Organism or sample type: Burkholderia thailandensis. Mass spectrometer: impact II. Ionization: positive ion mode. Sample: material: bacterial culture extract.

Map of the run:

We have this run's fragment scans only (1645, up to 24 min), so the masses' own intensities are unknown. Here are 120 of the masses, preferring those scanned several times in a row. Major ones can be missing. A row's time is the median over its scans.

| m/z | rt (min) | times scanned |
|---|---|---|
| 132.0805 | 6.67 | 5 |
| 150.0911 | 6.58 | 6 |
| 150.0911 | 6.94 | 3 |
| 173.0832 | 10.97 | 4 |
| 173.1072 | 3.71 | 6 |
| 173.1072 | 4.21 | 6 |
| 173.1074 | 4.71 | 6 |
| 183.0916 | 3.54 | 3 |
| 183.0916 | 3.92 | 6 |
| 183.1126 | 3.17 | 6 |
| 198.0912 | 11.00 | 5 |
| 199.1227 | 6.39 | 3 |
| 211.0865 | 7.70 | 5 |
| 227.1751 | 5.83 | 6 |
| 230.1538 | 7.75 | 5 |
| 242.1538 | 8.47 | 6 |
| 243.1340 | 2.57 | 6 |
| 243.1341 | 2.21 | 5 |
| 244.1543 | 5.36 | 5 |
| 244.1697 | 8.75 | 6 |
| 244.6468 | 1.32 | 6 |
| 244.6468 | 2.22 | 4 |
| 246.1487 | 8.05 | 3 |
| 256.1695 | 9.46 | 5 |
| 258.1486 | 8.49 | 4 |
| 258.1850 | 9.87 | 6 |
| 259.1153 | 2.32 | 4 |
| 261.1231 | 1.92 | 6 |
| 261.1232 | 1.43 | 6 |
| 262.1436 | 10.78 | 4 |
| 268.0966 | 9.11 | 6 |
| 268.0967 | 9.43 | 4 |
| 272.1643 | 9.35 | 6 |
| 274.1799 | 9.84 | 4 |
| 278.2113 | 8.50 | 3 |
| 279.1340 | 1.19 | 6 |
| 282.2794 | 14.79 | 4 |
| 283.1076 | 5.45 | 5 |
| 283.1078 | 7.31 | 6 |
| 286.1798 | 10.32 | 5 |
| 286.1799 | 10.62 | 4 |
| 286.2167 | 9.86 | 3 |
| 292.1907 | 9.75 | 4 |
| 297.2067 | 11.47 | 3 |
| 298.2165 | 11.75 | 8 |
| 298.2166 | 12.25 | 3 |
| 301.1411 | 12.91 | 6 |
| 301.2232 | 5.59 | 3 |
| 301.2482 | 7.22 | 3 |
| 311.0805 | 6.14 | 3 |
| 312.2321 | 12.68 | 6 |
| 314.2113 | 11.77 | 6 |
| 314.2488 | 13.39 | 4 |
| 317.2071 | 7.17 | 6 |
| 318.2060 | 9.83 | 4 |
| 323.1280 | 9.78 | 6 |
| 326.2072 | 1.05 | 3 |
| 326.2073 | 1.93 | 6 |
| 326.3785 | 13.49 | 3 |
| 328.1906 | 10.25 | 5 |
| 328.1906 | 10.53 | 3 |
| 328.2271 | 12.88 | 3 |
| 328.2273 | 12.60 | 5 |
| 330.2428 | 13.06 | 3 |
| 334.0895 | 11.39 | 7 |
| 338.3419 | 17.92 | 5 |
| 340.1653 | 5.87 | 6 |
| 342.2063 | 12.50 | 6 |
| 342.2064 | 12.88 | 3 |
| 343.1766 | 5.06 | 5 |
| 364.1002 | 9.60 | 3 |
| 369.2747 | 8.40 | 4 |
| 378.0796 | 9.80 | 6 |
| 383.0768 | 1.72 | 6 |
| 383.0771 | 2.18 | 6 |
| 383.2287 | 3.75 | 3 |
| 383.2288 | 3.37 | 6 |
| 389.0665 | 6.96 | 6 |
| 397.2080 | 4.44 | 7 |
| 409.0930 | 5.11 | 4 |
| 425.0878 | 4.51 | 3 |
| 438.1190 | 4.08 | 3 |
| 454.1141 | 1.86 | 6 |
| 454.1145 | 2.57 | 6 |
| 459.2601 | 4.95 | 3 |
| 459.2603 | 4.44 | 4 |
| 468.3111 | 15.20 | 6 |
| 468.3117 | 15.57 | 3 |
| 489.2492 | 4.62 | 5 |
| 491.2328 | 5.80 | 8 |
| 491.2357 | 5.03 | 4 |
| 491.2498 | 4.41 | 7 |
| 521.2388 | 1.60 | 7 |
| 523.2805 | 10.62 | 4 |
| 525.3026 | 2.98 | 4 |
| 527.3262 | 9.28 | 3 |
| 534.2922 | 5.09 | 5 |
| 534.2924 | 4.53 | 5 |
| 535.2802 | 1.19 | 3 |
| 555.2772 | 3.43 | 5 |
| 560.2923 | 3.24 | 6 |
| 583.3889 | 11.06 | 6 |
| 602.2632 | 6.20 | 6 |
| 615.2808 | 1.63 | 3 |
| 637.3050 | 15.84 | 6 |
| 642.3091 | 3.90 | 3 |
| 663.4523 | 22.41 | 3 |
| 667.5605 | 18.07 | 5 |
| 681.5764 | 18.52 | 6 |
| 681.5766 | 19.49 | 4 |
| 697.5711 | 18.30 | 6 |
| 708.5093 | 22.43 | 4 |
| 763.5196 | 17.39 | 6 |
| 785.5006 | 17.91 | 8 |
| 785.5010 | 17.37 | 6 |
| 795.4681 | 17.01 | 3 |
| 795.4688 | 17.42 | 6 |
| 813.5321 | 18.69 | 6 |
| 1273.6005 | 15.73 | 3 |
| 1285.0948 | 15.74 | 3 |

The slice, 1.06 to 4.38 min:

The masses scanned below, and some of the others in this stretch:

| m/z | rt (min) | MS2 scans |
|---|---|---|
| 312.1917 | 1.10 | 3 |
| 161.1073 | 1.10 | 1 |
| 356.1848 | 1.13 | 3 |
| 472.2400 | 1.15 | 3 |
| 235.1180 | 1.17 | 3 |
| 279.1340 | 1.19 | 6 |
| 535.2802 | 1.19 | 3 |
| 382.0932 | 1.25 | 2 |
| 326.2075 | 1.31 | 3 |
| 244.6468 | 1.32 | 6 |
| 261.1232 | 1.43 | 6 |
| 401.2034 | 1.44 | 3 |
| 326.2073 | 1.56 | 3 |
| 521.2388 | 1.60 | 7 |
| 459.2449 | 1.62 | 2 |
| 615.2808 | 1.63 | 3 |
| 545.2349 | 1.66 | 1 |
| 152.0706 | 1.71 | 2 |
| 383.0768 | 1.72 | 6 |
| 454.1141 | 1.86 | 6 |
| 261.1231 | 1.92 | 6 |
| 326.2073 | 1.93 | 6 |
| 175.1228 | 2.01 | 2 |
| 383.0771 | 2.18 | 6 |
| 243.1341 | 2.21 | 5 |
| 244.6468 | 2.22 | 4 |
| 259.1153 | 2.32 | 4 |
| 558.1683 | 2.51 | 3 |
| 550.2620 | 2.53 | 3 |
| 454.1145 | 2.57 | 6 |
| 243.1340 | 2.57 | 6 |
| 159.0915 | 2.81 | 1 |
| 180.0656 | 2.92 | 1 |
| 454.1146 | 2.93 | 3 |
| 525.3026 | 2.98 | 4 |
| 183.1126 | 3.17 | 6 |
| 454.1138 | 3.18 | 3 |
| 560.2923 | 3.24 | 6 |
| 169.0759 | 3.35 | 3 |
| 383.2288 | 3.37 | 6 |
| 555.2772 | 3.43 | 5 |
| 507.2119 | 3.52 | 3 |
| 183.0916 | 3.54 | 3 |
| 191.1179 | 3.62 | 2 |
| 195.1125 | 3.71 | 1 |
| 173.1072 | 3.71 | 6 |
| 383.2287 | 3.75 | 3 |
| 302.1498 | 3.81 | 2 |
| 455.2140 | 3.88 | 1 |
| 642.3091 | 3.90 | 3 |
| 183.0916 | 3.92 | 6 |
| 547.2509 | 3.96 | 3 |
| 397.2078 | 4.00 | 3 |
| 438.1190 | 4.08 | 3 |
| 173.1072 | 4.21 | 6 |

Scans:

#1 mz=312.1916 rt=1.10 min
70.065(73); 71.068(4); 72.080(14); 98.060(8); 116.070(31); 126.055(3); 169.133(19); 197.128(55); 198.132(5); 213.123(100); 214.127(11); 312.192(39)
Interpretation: [M+H]+ of Val-pro-pro (C15H25N3O4); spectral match. CC(C)C(N)C(=O)N1CCCC1C(=O)N1CCCC1C(=O)O.
Assigned peaks: 312.192 C15H26N3O4+ precursor; 213.123 C10H17N2O3+; 197.128 C10H17N2O2+; 169.133 C9H17N2O+; 116.070 C5H10NO2+; 72.080 C4H10N+ valine immonium; 70.065 C4H8N+ pyrrolinium (proline/pyrrolidine immonium)

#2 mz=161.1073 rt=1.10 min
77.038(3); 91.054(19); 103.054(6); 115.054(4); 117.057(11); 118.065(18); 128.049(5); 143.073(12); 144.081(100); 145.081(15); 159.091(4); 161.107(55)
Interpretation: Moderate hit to Tryptamine, NCCc1c[nH]c2ccccc12; C10H12N2 as [M+H]+. The formula is firmer than the structure. Alternative with the same formula: Anatabine (C1=CCC(c2cccnc2)NC1).
Assigned peaks: 161.107 C10H13N2+ precursor; 144.081 C10H10N+; 143.073 C10H9N+•; 115.054 C9H7+; 103.054 C8H7+; 91.054 C7H7+

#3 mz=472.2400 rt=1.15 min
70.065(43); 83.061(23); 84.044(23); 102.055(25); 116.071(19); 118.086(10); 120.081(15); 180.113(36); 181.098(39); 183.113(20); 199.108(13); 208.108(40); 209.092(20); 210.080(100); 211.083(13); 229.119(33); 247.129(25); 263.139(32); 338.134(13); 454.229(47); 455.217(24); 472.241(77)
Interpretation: C20H34N5O8+; most likely C20H33N5O8 as [M+H]+. No structure assigned. Estimated probability 0.94.
Assigned peaks: 472.241 C20H34N5O8+ precursor; 454.229 C20H32N5O7+; 338.134 C15H20N3O6+; 263.139 C14H19N2O3+; 247.129 C10H19N2O5+; 229.119 C10H17N2O4+; 210.080 C13H10N2O+•; 209.092 C10H13N2O3+; 208.108 C10H14N3O2+; 199.108 C9H15N2O3+; 183.113 C9H15N2O2+; 181.098 C9H13N2O2+; 180.113 C9H14N3O+; 120.081 C8H10N+; 118.086 C5H12NO2+; 116.071 C5H10NO2+; 102.055 C4H8NO2+; 84.044 C4H6NO+; 83.061 C4H7N2+; 70.065 C4H8N+
Possible structures for C20H33N5O8 [M+H]+ (probability): CC(C)C(NC(=O)C(CCC(=O)O)NC(=O)C1CCCN1C(=O)C(N)CCC(N)=O)C(=O)O (in silico), p=12%; not listed, p=88%

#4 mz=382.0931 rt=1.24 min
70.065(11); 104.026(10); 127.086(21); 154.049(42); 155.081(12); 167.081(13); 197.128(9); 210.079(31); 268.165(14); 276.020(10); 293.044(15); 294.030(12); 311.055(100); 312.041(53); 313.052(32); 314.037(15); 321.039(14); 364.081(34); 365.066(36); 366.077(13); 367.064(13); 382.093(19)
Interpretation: Neutral losses: NH3 to 365.066. Small ions: 167.081 C8H11N2O2+, 70.065 C4H8N+.

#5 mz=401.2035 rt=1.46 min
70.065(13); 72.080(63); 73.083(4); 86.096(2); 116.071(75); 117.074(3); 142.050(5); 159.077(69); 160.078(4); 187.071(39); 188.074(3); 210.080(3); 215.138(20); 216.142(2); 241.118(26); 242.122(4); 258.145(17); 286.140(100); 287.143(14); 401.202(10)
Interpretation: C17H29N4O7+; most likely C17H28N4O7 as [M+H]+. No structure assigned. Estimated probability 0.99.
Assigned peaks: 401.202 C17H29N4O7+ precursor; 286.140 C12H20N3O5+; 258.145 C11H20N3O4+; 241.118 C11H17N2O4+; 215.138 C10H19N2O3+; 187.071 C7H11N2O4+; 159.077 C6H11N2O3+; 142.050 C6H8NO3+; 116.071 C5H10NO2+; 72.080 C4H10N+; 70.065 C4H8N+

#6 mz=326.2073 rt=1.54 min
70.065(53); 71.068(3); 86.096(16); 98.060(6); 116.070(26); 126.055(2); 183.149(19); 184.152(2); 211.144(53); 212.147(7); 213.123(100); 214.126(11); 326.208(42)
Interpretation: The ion is C16H28N3O4+. Estimated probability 1.00.
Assigned peaks: 326.208 C16H28N3O4+ precursor; 213.123 C10H17N2O3+; 211.144 C11H19N2O2+; 183.149 C10H19N2O+; 116.070 C5H10NO2+; 98.060 C5H8NO+; 86.096 C5H12N+; 70.065 C4H8N+

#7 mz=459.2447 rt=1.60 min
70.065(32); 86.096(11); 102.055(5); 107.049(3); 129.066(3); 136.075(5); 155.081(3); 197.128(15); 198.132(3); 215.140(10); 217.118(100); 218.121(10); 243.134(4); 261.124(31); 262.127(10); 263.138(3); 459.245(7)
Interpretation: C20H35N4O8+; most likely C20H34N4O8 as [M+H]+. No structure assigned. Estimated probability 0.98.
Assigned peaks: 459.245 C20H35N4O8+ precursor; 217.118 C9H17N2O4+; 215.140 C10H19N2O3+; 197.128 C10H17N2O2+; 136.075 C8H10NO+; 102.055 C4H8NO2+; 86.096 C5H12N+; 70.065 C4H8N+
Possible structures for C20H34N4O8 [M+H]+ (probability): CCC(C)C(NC(=O)C(N)CCC(=O)O)C(=O)N1CCCC1C(=O)NC(C(=O)O)C(C)O (in silico), p=9%; CC(C)CC(NC(=O)C(N)CCC(=O)O)C(=O)N1CCCC1C(=O)NC(C(=O)O)C(C)O (in silico), p=6%; not listed, p=85%

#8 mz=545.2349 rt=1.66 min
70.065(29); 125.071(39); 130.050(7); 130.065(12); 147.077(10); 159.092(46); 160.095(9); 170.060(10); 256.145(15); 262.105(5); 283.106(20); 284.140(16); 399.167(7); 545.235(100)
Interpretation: C25H33N6O8+; most likely C25H32N6O8 as [M+H]+. No structure assigned. Estimated probability 0.97.
Assigned peaks: 545.235 C25H33N6O8+ precursor; 399.167 C20H23N4O5+; 284.140 C16H18N3O2+; 256.145 C15H18N3O+; 170.060 C11H8NO+; 159.092 C10H11N2+; 147.077 C5H11N2O3+; 130.065 C9H8N+; 130.050 C5H8NO3+; 125.071 C6H9N2O+; 70.065 C4H8N+
Possible structures for C25H32N6O8 [M+H]+ (probability): NC(=O)CCC(NC(=O)C(CC(=O)O)NC(=O)C(Cc1c[nH]c2ccccc12)NC(=O)C1CCCN1)C(=O)O (in silico), p=22%; not listed, p=78%

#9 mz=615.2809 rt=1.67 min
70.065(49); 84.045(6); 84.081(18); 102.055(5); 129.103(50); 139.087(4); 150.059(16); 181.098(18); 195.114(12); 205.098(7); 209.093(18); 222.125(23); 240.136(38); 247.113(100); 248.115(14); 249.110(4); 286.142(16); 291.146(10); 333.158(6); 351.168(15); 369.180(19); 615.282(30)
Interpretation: C26H43N6O9S+; most likely C26H42N6O9S as [M+H]+. No structure assigned. Estimated probability 0.95.
Assigned peaks: 615.282 C26H43N6O9S+ precursor; 369.180 C13H29N4O6S+; 351.168 C18H25NO6+•; 249.110 C10H13N6O2+; 247.113 C13H17N3S+•; 181.098 C9H13N2O2+; 150.059 C5H12NO2S+; 139.087 C7H11N2O+; 129.103 C6H13N2O+; 102.055 C4H8NO2+; 84.081 C5H10N+; 84.045 C4H6NO+; 70.065 C4H8N+
Possible structures for C26H42N6O9S [M+H]+ (probability): CSCCC(NC(=O)C1CCCN1C(=O)C(CCC(=O)O)NC(=O)C(CCCCN)NC(=O)C1CCC(=O)N1)C(=O)O (in silico), p=21%; not listed, p=79%

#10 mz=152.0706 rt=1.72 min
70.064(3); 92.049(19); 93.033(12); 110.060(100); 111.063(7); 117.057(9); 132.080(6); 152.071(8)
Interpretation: C8H10NO2+; most likely C8H9NO2 as [M+H]+. No structure assigned. Estimated probability 0.97.
Assigned peaks: 152.071 C8H10NO2+ precursor; 110.060 C6H8NO+; 93.033 C6H5O+; 92.049 C6H6N+
Possible structures for C8H9NO2 [M+H]+ (probability): Acetaminophen, CC(=O)Nc1ccc(O)cc1, p=43%; 2-Acetamidophenol, CC(=O)Nc1ccccc1O, p=18%; not listed, p=39%

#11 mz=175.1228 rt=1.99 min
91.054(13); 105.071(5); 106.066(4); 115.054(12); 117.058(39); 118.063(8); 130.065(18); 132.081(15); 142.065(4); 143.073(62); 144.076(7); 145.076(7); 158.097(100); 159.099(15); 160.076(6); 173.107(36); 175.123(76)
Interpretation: C11H15N2+; most likely C11H14N2 as [M+H]+. No structure assigned. Estimated probability 0.98.
Assigned peaks: 175.123 C11H15N2+ precursor; 158.097 C11H12N+; 143.073 C10H9N+•; 132.081 C9H10N+; 130.065 C9H8N+; 117.058 C8H7N+•; 115.054 C9H7+; 105.071 C8H9+; 91.054 C7H7+
Possible structures for C11H14N2 [M+H]+ (probability): CC(N)Cc1c[nH]c2ccccc12, p=29%; 1-(1-methylindol-2-yl)ethanamine, CC(N)c1cc2ccccc2n1C, p=3%; not listed, p=68%

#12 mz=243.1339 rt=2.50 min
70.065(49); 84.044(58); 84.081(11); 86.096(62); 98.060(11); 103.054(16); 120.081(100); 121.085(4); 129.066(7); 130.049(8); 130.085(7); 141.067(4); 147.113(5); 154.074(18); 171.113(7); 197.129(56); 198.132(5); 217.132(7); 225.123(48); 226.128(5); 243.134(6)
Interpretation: The ion is C11H19N2O4+. Estimated probability 1.00.
Assigned peaks: 243.134 C11H19N2O4+ precursor; 225.123 C11H17N2O3+; 197.129 C10H17N2O2+; 171.113 C8H15N2O2+; 154.074 C7H10N2O2+•; 147.113 C6H15N2O2+; 141.067 C6H9N2O2+; 130.085 C6H12NO2+; 130.049 C5H8NO3+; 129.066 C5H9N2O2+; 120.081 C8H10N+; 103.054 C8H7+; 98.060 C5H8NO+; 86.096 C5H12N+; 84.081 C5H10N+; 84.044 C4H6NO+; 70.065 C4H8N+

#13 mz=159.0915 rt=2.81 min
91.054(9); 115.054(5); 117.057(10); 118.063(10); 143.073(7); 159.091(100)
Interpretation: The ion is C10H11N2+. Estimated probability 1.00.
Assigned peaks: 159.091 C10H11N2+ precursor; 143.073 C10H9N+•; 117.057 C8H7N+•; 115.054 C9H7+; 91.054 C7H7+

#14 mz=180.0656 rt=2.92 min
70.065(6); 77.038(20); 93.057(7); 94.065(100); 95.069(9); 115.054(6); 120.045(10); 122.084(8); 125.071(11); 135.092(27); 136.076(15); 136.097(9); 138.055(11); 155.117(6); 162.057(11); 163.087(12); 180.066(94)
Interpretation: C9H9NO3, seen as [M+H]+; assigned to 4-Acetamidobenzoic acid, CC(=O)Nc1ccc(C(=O)O)cc1. Estimated probability 0.96.
Assigned peaks: 180.066 C9H10NO3+ precursor; 138.055 C7H8NO2+; 136.076 C8H10NO+; 120.045 C7H6NO+; 94.065 C6H8N+; 77.038 C6H5+ phenyl
Possible structures for C9H9NO3 [M+H]+ (probability): 4-Acetamidobenzoic acid, CC(=O)Nc1ccc(C(=O)O)cc1, p=96%; not listed, p=4%

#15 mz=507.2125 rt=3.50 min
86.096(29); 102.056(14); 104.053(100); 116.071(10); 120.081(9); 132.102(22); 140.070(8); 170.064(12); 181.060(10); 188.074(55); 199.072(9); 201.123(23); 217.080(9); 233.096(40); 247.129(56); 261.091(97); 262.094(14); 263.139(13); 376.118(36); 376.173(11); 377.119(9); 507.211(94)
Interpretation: C20H35N4O9S+; most likely C20H34N4O9S as [M+H]+. No structure assigned. Estimated probability 0.98.
Assigned peaks: 507.211 C20H35N4O9S+ precursor; 263.139 C14H19N2O3+; 247.129 C10H19N2O5+; 201.123 C9H17N2O3+; 199.072 C8H11N2O4+; 188.074 C8H14NO2S+; 181.060 C8H9N2O3+; 170.064 C8H12NOS+; 140.070 C7H10NO2+; 132.102 C6H14NO2+; 120.081 C8H10N+; 116.071 C5H10NO2+; 104.053 C4H10NS+; 102.056 C4H8NO2+; 86.096 C5H12N+
Possible structures for C20H34N4O9S [M+H]+ (probability): CSCCC(N)C(=O)NC(CCC(=O)O)C(=O)NC(CC(=O)O)C(=O)NC(CC(C)C)C(=O)O (in silico), p=7%; CCC(C)C(NC(=O)C(CC(=O)O)NC(=O)C(CCC(=O)O)NC(=O)C(N)CCSC)C(=O)O (in silico), p=5%; not listed, p=88%

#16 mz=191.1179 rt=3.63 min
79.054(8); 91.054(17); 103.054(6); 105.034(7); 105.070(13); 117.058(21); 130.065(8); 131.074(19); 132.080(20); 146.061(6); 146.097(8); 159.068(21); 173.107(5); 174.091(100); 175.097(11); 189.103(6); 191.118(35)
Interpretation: [M+H]+ of C11H14N2O. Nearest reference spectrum 5-methoxytryptamine, COc1ccc2[nH]cc(CCN)c2c1; the fit is partial, so an isomer is as likely. Ambiguous: 2-Methyl-5-hydroxytryptamine (Cc1[nH]c2ccc(O)cc2c1CCN) fits too.
Assigned peaks: 191.118 C11H15N2O+ precursor; 174.091 C11H12NO+; 159.068 C10H9NO+•; 132.080 C9H10N+; 131.074 C9H9N+•; 130.065 C9H8N+

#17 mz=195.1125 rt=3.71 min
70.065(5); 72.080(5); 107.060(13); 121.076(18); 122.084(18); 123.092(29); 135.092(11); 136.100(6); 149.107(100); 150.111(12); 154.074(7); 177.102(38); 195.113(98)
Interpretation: C10H15N2O2+; most likely C10H14N2O2 as [M+H]+. No structure assigned. Estimated probability 0.95. Class: Diazines.
Assigned peaks: 195.113 C10H15N2O2+ precursor; 177.102 C10H13N2O+; 149.107 C9H13N2+; 135.092 C8H11N2+; 123.092 C7H11N2+; 122.084 C7H10N2+•; 121.076 C7H9N2+; 107.060 C6H7N2+; 72.080 C4H10N+; 70.065 C4H8N+
Possible structures for C10H14N2O2 [M+H]+ (probability): 4-(5,6-dimethylpyrazin-2-yl)butanoic acid, Cc1ncc(CCCC(=O)O)nc1C, p=10%; Cc1cnc(C)c(CCCC(=O)O)n1 (in silico), p=7%; Cc1cnc(CCCC(=O)O)c(C)n1 (in silico), p=4%; not listed, p=79%

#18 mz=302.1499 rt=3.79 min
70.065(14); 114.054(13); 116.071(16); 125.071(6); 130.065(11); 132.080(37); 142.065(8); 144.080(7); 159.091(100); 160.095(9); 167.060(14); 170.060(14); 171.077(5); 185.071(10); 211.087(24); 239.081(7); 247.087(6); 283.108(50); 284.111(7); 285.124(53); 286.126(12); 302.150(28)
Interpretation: Likely trp-pro, NC(Cc1c[nH]c2ccccc12)C(=O)N1CCCC1C(=O)O or a close isomer (C16H19N3O3, [M+H]+). Estimated probability 0.85.
Assigned peaks: 302.150 C16H20N3O3+ precursor; 285.124 C16H17N2O3+; 239.081 C14H11N2O2+; 211.087 C13H11N2O+; 185.071 C11H9N2O+; 171.077 C7H11N2O3+; 170.060 C11H8NO+; 167.060 C11H7N2+; 159.091 C10H11N2+; 144.080 C10H10N+; 142.065 C10H8N+; 132.080 C9H10N+; 130.065 C9H8N+; 125.071 C6H9N2O+; 116.071 C5H10NO2+; 114.054 C5H8NO2+; 70.065 C4H8N+

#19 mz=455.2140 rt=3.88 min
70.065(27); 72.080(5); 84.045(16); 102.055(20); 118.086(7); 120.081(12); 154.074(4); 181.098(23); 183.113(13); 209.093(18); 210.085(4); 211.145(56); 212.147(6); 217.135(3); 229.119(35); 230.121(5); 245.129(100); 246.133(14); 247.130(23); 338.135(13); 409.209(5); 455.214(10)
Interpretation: C20H31N4O8+; most likely C20H30N4O8 as [M+H]+. No structure assigned. Estimated probability 0.93.
Assigned peaks: 455.214 C20H31N4O8+ precursor; 409.209 C19H29N4O6+; 338.135 C15H20N3O6+; 247.130 C10H19N2O5+; 245.129 C14H17N2O2+; 229.119 C10H17N2O4+; 211.145 C11H19N2O2+; 183.113 C9H15N2O2+; 181.098 C9H13N2O2+; 120.081 C8H10N+; 118.086 C5H12NO2+; 102.055 C4H8NO2+; 84.045 C4H6NO+; 72.080 C4H10N+; 70.065 C4H8N+

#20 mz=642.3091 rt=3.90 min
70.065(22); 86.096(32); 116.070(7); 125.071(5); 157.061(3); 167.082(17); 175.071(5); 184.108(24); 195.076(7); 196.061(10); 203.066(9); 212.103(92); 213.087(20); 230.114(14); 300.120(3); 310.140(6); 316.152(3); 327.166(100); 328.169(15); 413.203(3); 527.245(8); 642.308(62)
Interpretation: C27H44N7O11+; most likely C27H43N7O11 as [M+H]+. No structure assigned. Estimated probability 0.98. Class: Polypeptides.
Assigned peaks: 642.308 C27H44N7O11+ precursor; 527.245 C22H35N6O9+; 327.166 C14H23N4O5+; 310.140 C14H20N3O5+; 230.114 C9H16N3O4+; 213.087 C9H13N2O4+; 212.103 C9H14N3O3+; 203.066 C7H11N2O5+; 196.061 C9H10NO4+; 195.076 C9H11N2O3+; 184.108 C8H14N3O2+; 175.071 C6H11N2O4+; 167.082 C8H11N2O2+; 125.071 C6H9N2O+; 116.070 C5H10NO2+; 86.096 C5H12N+; 70.065 C4H8N+

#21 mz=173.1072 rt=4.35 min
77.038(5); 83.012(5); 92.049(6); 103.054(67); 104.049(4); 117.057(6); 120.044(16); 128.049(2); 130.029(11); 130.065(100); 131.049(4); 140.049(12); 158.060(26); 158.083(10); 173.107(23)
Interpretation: The ion is C11H13N2+. Estimated probability 0.99.
Assigned peaks: 173.107 C11H13N2+ precursor; 158.083 C10H10N2+•; 130.065 C9H8N+; 104.049 C7H6N+; 103.054 C8H7+; 92.049 C6H6N+; 77.038 C6H5+

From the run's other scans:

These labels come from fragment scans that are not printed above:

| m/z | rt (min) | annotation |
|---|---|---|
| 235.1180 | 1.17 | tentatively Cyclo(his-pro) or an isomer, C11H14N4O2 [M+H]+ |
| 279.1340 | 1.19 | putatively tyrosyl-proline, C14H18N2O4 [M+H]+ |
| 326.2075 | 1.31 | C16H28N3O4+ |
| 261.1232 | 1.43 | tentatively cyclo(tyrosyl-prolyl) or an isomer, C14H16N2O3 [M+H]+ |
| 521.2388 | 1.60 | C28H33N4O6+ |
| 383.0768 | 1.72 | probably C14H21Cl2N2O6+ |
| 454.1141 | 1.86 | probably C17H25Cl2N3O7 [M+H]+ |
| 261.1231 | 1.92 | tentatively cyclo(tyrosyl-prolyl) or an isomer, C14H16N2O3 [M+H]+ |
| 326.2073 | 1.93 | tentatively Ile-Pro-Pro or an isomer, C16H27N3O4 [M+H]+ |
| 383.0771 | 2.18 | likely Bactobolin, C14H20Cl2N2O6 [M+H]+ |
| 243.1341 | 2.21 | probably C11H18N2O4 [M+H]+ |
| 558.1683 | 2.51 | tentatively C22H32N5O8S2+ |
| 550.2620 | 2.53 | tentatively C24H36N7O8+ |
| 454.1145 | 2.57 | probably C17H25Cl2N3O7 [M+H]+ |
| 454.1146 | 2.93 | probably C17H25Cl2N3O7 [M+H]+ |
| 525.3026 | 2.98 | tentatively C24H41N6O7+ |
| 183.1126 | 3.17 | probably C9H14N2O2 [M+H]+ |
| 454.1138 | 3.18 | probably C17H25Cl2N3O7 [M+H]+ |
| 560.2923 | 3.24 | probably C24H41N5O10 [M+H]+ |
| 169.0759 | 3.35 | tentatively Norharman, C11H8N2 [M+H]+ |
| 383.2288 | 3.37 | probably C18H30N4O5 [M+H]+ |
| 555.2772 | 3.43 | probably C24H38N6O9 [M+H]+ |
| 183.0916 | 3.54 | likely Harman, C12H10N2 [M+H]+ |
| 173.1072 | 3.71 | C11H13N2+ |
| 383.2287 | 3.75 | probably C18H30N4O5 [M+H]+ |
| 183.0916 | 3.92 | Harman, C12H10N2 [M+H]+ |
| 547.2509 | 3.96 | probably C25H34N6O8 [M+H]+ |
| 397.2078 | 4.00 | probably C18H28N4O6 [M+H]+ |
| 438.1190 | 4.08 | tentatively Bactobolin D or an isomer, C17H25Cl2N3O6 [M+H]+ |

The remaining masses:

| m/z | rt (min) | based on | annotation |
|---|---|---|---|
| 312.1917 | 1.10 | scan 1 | putatively Val-pro-pro, C15H25N3O4 [M+H]+ |
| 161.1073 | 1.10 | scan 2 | tentatively Tryptamine or an isomer, C10H12N2 [M+H]+ |
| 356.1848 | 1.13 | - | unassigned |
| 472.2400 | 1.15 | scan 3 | probably C20H33N5O8 [M+H]+ |
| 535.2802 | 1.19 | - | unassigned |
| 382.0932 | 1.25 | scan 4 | unassigned |
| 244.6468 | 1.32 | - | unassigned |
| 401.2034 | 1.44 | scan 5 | probably C17H28N4O7 [M+H]+ |
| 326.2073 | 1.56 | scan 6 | C16H28N3O4+ |
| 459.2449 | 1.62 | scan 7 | probably C20H34N4O8 [M+H]+ |
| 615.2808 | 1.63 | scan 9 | probably C26H42N6O9S [M+H]+ |
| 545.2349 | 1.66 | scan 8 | probably C25H32N6O8 [M+H]+ |
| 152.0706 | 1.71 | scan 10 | probably C8H9NO2 [M+H]+ |
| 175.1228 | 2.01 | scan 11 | probably C11H14N2 [M+H]+ |
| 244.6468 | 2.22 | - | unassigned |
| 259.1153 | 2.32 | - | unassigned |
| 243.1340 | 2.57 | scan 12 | C11H19N2O4+ |
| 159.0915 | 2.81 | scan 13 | C10H11N2+ |
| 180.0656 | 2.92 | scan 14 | 4-Acetamidobenzoic acid, C9H9NO3 [M+H]+ |
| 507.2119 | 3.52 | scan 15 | probably C20H34N4O9S [M+H]+ |
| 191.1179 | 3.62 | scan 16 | tentatively 5-methoxytryptamine or an isomer, C11H14N2O [M+H]+ |
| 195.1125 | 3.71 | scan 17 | probably C10H14N2O2 [M+H]+ |
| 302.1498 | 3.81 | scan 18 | likely trp-pro or an isomer, C16H19N3O3 [M+H]+ |
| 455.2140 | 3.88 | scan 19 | probably C20H30N4O8 [M+H]+ |
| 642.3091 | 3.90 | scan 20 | probably C27H43N7O11 [M+H]+ |
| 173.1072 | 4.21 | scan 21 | C11H13N2+ |